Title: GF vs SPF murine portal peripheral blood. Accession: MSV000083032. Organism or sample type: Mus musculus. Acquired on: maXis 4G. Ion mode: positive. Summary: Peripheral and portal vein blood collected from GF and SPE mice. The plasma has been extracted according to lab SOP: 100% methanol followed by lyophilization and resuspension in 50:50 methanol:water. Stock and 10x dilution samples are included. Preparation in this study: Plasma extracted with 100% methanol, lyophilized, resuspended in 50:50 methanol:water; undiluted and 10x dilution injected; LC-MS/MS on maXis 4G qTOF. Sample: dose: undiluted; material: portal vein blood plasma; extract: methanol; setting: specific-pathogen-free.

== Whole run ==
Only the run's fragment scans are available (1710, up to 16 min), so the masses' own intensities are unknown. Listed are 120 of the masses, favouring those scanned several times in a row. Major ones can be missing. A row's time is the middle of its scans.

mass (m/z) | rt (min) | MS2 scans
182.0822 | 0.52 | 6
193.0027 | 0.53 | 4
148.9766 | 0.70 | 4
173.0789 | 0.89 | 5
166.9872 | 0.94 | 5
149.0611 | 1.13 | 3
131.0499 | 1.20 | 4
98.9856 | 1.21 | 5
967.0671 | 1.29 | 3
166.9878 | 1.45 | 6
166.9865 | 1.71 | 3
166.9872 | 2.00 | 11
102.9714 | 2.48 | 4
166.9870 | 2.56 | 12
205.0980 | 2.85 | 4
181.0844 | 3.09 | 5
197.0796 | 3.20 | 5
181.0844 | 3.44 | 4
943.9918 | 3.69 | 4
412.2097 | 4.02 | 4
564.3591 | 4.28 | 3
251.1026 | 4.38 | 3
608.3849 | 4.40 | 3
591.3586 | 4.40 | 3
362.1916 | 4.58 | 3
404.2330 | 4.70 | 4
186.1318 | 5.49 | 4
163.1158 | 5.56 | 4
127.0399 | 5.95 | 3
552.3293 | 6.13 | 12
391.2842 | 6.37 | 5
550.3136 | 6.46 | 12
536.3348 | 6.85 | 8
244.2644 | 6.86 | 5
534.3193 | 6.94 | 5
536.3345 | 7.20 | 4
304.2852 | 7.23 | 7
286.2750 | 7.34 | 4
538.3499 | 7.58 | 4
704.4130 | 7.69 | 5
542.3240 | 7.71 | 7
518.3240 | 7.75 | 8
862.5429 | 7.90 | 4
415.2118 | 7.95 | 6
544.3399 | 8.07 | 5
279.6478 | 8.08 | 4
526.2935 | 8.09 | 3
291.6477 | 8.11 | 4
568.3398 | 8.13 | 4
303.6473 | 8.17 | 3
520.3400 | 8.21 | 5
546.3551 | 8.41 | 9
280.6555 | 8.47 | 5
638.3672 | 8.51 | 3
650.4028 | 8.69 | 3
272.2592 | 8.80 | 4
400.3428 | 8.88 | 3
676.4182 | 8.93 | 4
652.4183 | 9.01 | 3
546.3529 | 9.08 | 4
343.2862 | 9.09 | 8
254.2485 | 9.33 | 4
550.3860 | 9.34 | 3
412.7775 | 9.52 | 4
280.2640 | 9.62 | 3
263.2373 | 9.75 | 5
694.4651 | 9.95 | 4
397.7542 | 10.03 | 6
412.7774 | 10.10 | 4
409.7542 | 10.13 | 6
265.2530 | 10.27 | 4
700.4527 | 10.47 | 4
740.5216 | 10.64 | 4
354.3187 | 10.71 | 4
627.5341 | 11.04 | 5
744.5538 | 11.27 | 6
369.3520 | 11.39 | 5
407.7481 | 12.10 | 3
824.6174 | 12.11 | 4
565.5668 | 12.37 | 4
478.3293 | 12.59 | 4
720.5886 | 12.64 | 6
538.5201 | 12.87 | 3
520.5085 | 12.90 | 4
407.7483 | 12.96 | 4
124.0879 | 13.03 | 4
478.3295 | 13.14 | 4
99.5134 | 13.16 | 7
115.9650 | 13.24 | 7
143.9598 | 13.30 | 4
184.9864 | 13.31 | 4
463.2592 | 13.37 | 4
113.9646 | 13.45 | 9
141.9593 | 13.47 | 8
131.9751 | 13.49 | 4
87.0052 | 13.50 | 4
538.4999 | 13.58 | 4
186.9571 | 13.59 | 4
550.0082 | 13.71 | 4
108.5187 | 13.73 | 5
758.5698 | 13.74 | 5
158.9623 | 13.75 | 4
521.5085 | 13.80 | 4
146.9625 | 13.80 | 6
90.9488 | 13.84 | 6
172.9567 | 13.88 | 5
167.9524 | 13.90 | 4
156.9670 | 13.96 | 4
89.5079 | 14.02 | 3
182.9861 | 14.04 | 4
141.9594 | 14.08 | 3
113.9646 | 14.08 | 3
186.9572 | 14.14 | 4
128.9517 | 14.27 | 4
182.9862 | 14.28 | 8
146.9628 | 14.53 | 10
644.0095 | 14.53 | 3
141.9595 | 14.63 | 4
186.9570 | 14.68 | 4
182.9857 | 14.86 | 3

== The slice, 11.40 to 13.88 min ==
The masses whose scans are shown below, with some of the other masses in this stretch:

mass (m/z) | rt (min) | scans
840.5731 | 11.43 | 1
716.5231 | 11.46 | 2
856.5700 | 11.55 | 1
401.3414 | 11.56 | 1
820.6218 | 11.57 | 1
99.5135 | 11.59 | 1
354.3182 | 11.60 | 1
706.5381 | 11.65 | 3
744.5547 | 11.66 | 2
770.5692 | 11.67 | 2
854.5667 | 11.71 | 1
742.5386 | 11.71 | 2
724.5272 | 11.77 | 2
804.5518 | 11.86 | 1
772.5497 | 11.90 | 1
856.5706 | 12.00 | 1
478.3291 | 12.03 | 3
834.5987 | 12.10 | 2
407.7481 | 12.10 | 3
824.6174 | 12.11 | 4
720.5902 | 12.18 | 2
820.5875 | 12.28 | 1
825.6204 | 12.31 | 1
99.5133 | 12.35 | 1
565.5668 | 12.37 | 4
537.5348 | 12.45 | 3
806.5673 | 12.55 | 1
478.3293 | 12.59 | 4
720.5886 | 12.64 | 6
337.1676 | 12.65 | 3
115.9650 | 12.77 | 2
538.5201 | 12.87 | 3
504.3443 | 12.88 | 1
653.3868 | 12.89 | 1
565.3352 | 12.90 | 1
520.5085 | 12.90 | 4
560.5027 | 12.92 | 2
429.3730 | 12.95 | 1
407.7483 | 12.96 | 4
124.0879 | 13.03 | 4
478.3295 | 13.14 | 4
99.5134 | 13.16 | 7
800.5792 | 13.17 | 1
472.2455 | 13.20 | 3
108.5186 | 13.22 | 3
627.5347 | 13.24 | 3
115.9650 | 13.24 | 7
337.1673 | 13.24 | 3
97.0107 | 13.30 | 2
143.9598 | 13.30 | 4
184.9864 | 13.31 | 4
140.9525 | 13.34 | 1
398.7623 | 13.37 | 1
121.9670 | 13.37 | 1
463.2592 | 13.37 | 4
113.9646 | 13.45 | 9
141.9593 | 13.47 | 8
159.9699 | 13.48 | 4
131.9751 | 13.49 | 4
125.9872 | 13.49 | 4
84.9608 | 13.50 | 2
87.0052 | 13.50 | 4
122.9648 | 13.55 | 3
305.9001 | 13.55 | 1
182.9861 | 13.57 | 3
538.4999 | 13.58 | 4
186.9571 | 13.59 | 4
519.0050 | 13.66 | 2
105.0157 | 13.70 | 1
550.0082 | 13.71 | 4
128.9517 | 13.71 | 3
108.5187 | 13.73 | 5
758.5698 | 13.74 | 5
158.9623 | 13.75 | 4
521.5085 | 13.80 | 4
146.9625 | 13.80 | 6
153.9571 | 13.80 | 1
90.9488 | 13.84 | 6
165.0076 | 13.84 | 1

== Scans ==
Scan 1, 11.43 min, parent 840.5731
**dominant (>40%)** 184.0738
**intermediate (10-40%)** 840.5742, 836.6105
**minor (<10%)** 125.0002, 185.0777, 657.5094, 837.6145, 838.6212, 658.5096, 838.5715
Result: Tentative composition C46H83NO10P+.
Peak formulas, by exact mass:
125.0002: C2H6O4P+
184.0738: C5H15NO4P+
840.5742: C46H83NO10P+ (precursor)
Candidates for C46H83NO10P [M+H]+, with the chance of each:
CCCCCC=CCC1OC1CCCCCCCC(=O)OC(COC(=O)CCCCCCCCCCc1oc(CCC)c(C)c1C)COP(=O)(O)OCC[N+](C)(C)C 4%
CCCCCC=CCC1OC1CCCCCCCC(=O)OC(COC(=O)CCCCCCCCc1oc(CCCCC)c(C)c1C)COP(=O)(O)OCC[N+](C)(C)C 4%
CCCCCC=CCC1OC1CCCCCCCC(=O)OCC(COP(=O)(O)OCC[N+](C)(C)C)OC(=O)CCCCCCCCCCc1oc(CCC)c(C)c1C 4%
CCCCCC1OC1CC=CCCCCCCCC(=O)OCC(COP(=O)(O)OCC[N+](C)(C)C)OC(=O)CCCCCCCCCCc1oc(CCC)c(C)c1C 3%
something else 85%

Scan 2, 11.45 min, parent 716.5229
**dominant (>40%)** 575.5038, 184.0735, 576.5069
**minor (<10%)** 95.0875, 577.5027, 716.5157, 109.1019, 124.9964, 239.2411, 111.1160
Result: The ion is C39H75NO8P+. Likely class: Glycerophospholipids.
Peak formulas, by exact mass:
109.1019: C8H13+
184.0735: C5H15NO4P+
575.5038: C37H67O4+

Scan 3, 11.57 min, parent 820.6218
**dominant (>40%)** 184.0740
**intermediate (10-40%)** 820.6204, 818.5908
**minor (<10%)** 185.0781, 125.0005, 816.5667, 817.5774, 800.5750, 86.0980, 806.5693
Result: Level 3: PC O-40:6 | C48H86NO7P | [M+H]+. Sum composition; the individual chains are not resolved.
Peak formulas, by exact mass:
125.0005: C2H6O4P+
184.0740: C5H15NO4P+
820.6204: C48H87NO7P+ (precursor)

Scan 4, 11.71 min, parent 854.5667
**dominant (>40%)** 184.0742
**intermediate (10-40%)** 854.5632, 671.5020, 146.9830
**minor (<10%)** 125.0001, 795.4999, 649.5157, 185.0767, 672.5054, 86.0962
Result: The ion is C48H82NNaO8P+. Likely class: Glycerophospholipids.
Peak formulas, by exact mass:
146.9830: C2H5NaO4P+
795.4999: C45H73NaO8P+ (C3H9N lost)
854.5632: C48H82NNaO8P+ (precursor)

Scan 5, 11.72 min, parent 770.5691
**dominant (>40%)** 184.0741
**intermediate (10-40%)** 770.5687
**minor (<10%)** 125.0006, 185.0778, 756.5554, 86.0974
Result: The ion is C43H81NO8P+. Likely class: Glycerophospholipids.
Peak formulas, by exact mass:
125.0006: C2H6O4P+
184.0741: C5H15NO4P+
770.5687: C43H81NO8P+ (precursor)

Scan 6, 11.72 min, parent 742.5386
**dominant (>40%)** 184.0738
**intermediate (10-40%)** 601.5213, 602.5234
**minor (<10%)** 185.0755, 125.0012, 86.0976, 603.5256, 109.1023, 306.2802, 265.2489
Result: The ion is C41H77NO8P+. Likely class: Glycerophospholipids.
Peak formulas, by exact mass:
125.0012: C2H6O4P+
184.0738: C5H15NO4P+
601.5213: C39H69O4+

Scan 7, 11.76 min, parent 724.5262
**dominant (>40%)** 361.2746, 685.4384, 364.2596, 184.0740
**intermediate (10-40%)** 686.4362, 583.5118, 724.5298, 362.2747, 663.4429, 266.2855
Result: The ion is C41H75NO7P+.
Peak formulas, by exact mass:
184.0740: C5H15NO4P+
266.2855: C18H36N+
361.2746: C23H37O3+
583.5118: C39H67O3+
724.5298: C41H75NO7P+ (precursor)

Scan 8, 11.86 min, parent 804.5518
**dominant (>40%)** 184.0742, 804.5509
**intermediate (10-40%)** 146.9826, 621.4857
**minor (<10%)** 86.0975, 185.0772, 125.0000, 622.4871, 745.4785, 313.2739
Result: Lipid PC 38:7 (C46H78NO8P, [M+H]+); chains and positions are not fixed.
Peak formulas, by exact mass:
86.0975: C5H12N+
125.0000: C2H6O4P+
184.0742: C5H15NO4P+
804.5509: C46H79NO8P+ (precursor)

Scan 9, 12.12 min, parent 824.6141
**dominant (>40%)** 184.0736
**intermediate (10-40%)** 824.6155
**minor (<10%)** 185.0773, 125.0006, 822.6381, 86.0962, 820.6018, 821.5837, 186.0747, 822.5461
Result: The ion is C47H87NO8P+. Likely class: Glycerophospholipids.
Peak formulas, by exact mass:
125.0006: C2H6O4P+
184.0736: C5H15NO4P+
824.6155: C47H87NO8P+ (precursor)

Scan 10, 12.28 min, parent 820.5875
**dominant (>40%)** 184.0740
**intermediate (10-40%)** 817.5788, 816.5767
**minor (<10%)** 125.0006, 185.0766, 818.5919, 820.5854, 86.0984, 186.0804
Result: Formula only (level 4): ion C47H83NO8P+; adduct uncertain.
Peak formulas, by exact mass:
125.0006: C2H6O4P+
184.0740: C5H15NO4P+
820.5854: C47H83NO8P+ (precursor)

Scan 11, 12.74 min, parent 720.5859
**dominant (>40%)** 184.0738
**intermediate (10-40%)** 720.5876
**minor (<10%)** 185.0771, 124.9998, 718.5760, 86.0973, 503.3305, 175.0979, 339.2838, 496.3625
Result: Probably PC O-32:0, C40H82NO7P, as [M+H]+. A better scan would help confirm this.
Peak formulas, by exact mass:
184.0738: C5H15NO4P+
720.5876: C40H83NO7P+ (precursor)

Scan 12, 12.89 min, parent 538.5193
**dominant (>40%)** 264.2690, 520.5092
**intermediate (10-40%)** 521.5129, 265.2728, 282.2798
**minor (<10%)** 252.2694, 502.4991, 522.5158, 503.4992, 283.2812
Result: Fragments are those of a ceramide. Mass fits Cer 18:1;O2/16:0, C34H67NO3, as [M+H]+.
Peak formulas, by exact mass:
252.2694: C17H34N+
264.2690: C18H34N+
282.2798: C18H36NO+
502.4991: C34H64NO+ (2 H2O lost)
520.5092: C34H66NO2+ (H2O lost)

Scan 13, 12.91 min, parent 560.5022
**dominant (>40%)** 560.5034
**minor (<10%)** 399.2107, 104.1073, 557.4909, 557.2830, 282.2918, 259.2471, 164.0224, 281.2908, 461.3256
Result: Elutes with scan 12, and the two masses fit one molecule, C34H67NO3, as [M+H]+ there and [M+Na]+ here. That would make the ion C34H67NNaO3+.

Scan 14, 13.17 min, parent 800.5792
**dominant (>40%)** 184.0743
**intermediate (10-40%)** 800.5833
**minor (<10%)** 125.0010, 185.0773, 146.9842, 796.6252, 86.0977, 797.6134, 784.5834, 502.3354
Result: Tentative composition C44H83NO9P+. Likely class: Glycerophospholipids.
Peak formulas, by exact mass:
125.0010: C2H6O4P+
184.0743: C5H15NO4P+
800.5833: C44H83NO9P+ (precursor)

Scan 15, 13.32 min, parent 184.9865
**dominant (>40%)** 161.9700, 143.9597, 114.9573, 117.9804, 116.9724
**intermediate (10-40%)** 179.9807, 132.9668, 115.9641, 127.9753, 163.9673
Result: Reads as inorganic or metal-containing ion.

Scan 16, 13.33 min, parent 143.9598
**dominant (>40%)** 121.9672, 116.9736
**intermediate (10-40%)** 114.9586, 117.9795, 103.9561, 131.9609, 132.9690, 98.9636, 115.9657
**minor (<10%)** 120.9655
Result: Reads as inorganic or metal-containing ion. A better scan would help confirm this.

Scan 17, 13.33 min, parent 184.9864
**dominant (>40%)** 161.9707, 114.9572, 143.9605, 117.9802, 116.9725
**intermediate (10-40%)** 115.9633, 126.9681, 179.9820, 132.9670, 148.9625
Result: Reads as inorganic or metal-containing ion.

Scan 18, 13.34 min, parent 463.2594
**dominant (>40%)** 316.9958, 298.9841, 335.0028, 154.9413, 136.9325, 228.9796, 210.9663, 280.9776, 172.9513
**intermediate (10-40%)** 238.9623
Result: Formula: undetermined. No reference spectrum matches.

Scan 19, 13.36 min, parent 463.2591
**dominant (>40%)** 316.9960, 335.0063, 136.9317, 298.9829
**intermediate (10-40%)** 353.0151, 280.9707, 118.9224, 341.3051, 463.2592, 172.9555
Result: Formula: undetermined. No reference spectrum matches.

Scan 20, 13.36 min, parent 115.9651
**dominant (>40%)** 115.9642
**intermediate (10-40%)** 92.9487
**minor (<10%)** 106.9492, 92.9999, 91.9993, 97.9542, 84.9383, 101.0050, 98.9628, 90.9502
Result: Reads as inorganic or metal-containing ion.

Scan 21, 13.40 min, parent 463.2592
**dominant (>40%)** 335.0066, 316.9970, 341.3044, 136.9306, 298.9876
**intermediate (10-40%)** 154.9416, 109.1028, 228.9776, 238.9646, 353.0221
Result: Low-mass fragments fit 109.1028 C8H13+. Formula: undetermined. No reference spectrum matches.

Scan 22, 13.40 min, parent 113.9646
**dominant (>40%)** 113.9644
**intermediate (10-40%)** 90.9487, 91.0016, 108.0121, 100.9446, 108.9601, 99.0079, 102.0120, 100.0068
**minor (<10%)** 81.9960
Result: Reads as iron adduct ion (FeC2H4NO+). A better scan would help confirm this.

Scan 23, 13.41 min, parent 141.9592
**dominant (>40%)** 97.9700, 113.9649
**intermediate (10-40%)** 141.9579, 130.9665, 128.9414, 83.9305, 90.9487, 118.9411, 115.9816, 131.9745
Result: Reads as inorganic or metal-containing ion.

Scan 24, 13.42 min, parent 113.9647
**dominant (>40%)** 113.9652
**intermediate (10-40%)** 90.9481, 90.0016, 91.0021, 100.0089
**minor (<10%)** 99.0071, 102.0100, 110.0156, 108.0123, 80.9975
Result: Reads as inorganic or metal-containing ion. A better scan would help confirm this.

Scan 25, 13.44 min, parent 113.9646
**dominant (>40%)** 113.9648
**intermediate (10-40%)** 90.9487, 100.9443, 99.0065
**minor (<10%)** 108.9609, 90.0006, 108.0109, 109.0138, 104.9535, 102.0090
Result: Reads as inorganic or metal-containing ion.

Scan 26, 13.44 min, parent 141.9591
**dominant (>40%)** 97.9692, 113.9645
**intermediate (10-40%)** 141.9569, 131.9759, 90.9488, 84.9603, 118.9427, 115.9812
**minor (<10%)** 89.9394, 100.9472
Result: Reads as inorganic or metal-containing ion.

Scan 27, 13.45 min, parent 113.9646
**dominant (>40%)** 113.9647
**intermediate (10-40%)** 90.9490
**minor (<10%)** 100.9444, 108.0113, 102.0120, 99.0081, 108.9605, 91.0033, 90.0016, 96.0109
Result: Reads as iron adduct ion (FeC2H4NO+). A better scan would help confirm this.

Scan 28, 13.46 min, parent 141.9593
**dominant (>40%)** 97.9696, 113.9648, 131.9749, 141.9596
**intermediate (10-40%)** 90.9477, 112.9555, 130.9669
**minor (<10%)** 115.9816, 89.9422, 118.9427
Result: Reads as inorganic or metal-containing ion.

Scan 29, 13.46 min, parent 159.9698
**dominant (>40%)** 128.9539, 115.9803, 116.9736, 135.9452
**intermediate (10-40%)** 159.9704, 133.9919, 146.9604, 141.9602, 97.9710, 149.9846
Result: Tentative composition C4H2NO4S+. Some main peaks are unassigned, so the spectrum may be mixed.

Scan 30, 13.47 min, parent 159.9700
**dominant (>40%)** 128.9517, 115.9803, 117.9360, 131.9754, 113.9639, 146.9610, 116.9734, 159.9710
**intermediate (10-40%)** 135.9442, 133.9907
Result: Reads as inorganic or metal-containing ion.

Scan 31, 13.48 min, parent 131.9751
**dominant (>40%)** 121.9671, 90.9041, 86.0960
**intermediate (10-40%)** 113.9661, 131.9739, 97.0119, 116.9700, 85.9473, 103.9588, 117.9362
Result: Reads as inorganic or metal-containing ion.

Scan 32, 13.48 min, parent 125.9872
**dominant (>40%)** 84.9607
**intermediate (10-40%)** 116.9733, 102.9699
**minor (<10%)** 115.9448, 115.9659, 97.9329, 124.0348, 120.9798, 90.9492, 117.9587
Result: Reads as inorganic or metal-containing ion.

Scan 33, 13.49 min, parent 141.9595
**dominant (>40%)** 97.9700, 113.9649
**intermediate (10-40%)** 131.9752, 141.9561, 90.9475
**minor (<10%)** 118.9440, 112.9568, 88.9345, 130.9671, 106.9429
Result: Reads as inorganic or metal-containing ion.

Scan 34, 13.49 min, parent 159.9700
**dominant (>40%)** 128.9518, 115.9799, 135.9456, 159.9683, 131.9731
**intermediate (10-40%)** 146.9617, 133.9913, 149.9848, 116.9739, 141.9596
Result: Reads as inorganic or metal-containing ion.

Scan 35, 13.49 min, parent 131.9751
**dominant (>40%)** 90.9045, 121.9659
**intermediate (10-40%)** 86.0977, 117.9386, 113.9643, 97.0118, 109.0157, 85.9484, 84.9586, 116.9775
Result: Reads as inorganic or metal-containing ion.

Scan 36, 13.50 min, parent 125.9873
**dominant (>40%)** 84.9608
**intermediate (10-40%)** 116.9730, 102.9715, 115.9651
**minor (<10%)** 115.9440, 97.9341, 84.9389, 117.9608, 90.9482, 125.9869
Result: Reads as inorganic or metal-containing ion.

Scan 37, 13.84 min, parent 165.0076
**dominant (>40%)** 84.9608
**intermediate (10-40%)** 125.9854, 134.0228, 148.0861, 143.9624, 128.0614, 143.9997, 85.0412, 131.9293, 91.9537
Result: Reads as inorganic or metal-containing ion.

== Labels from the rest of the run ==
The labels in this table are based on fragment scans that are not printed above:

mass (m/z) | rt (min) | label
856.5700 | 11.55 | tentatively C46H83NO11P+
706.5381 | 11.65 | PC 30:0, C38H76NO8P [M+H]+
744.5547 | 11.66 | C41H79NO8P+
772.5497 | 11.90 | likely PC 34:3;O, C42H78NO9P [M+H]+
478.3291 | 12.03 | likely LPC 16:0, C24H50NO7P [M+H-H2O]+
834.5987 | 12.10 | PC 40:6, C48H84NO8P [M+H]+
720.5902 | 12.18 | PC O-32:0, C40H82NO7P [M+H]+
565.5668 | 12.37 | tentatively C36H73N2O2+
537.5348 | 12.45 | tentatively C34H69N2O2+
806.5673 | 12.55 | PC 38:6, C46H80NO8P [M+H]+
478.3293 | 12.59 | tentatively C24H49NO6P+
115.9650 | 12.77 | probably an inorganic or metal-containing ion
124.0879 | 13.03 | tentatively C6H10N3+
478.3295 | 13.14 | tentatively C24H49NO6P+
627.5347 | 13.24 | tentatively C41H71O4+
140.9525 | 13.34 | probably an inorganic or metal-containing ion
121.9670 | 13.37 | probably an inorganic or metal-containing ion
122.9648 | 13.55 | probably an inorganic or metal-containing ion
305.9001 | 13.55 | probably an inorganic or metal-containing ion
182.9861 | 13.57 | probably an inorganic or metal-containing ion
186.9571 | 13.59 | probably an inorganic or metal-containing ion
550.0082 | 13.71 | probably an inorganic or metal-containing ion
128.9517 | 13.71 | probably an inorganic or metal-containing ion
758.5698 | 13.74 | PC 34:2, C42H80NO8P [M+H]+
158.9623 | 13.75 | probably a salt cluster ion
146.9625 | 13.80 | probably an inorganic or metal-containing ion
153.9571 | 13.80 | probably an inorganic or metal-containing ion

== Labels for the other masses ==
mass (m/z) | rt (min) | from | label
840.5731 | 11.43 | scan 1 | tentatively C46H83NO10P+
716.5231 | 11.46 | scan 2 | C39H75NO8P+
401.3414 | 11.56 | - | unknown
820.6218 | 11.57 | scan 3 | PC O-40:6, C48H86NO7P [M+H]+
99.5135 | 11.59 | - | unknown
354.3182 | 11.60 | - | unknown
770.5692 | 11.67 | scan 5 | C43H81NO8P+
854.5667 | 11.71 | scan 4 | C48H82NNaO8P+
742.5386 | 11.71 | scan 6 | C41H77NO8P+
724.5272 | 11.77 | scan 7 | C41H75NO7P+
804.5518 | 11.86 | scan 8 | PC 38:7, C46H78NO8P [M+H]+
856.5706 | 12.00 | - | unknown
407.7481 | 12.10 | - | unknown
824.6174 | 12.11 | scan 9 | C47H87NO8P+
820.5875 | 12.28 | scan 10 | C47H83NO8P+
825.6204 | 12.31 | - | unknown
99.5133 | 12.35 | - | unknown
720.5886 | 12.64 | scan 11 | likely PC O-32:0, C40H82NO7P [M+H]+
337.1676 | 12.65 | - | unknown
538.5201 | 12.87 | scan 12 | Cer 18:1;O2/16:0, C34H67NO3 [M+H]+
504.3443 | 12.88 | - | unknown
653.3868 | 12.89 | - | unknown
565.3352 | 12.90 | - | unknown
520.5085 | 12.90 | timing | probably [M+H-H2O]+ of the molecule that gives 538.5201 (Cer 18:1;O2/16:0)
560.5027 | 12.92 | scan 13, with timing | probably [M+Na]+ of the molecule that gives 538.5201 (Cer 18:1;O2/16:0)
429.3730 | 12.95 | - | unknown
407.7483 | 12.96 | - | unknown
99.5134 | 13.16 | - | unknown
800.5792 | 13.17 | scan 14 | tentatively C44H83NO9P+
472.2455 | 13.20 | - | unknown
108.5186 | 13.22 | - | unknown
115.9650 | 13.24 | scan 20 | probably an inorganic or metal-containing ion
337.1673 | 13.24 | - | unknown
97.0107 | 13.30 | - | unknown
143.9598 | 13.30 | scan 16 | probably an inorganic or metal-containing ion
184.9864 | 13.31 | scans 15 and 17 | probably an inorganic or metal-containing ion
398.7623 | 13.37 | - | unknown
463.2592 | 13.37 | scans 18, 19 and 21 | unknown
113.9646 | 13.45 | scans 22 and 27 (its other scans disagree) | probably an iron adduct ion
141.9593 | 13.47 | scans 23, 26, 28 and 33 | probably an inorganic or metal-containing ion
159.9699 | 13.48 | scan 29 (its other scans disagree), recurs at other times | tentatively C4H2NO4S+ (the spectrum may be mixed) (perhaps background, or a peak's tail)
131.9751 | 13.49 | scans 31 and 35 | probably an inorganic or metal-containing ion
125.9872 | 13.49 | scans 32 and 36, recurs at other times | probably an inorganic or metal-containing ion (perhaps background, or a peak's tail)
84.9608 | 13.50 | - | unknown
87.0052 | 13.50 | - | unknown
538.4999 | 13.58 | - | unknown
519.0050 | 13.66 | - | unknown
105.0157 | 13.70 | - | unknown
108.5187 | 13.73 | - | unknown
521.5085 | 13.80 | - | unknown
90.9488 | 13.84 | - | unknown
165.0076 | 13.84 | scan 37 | probably an inorganic or metal-containing ion

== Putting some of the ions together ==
- At 12.87 min, 3 masses probably come from one molecule, Cer 18:1;O2/16:0 (C34H67NO3): 538.5201 [M+H]+, 560.5027 [M+Na]+ and 520.5085 [M+H-H2O]+.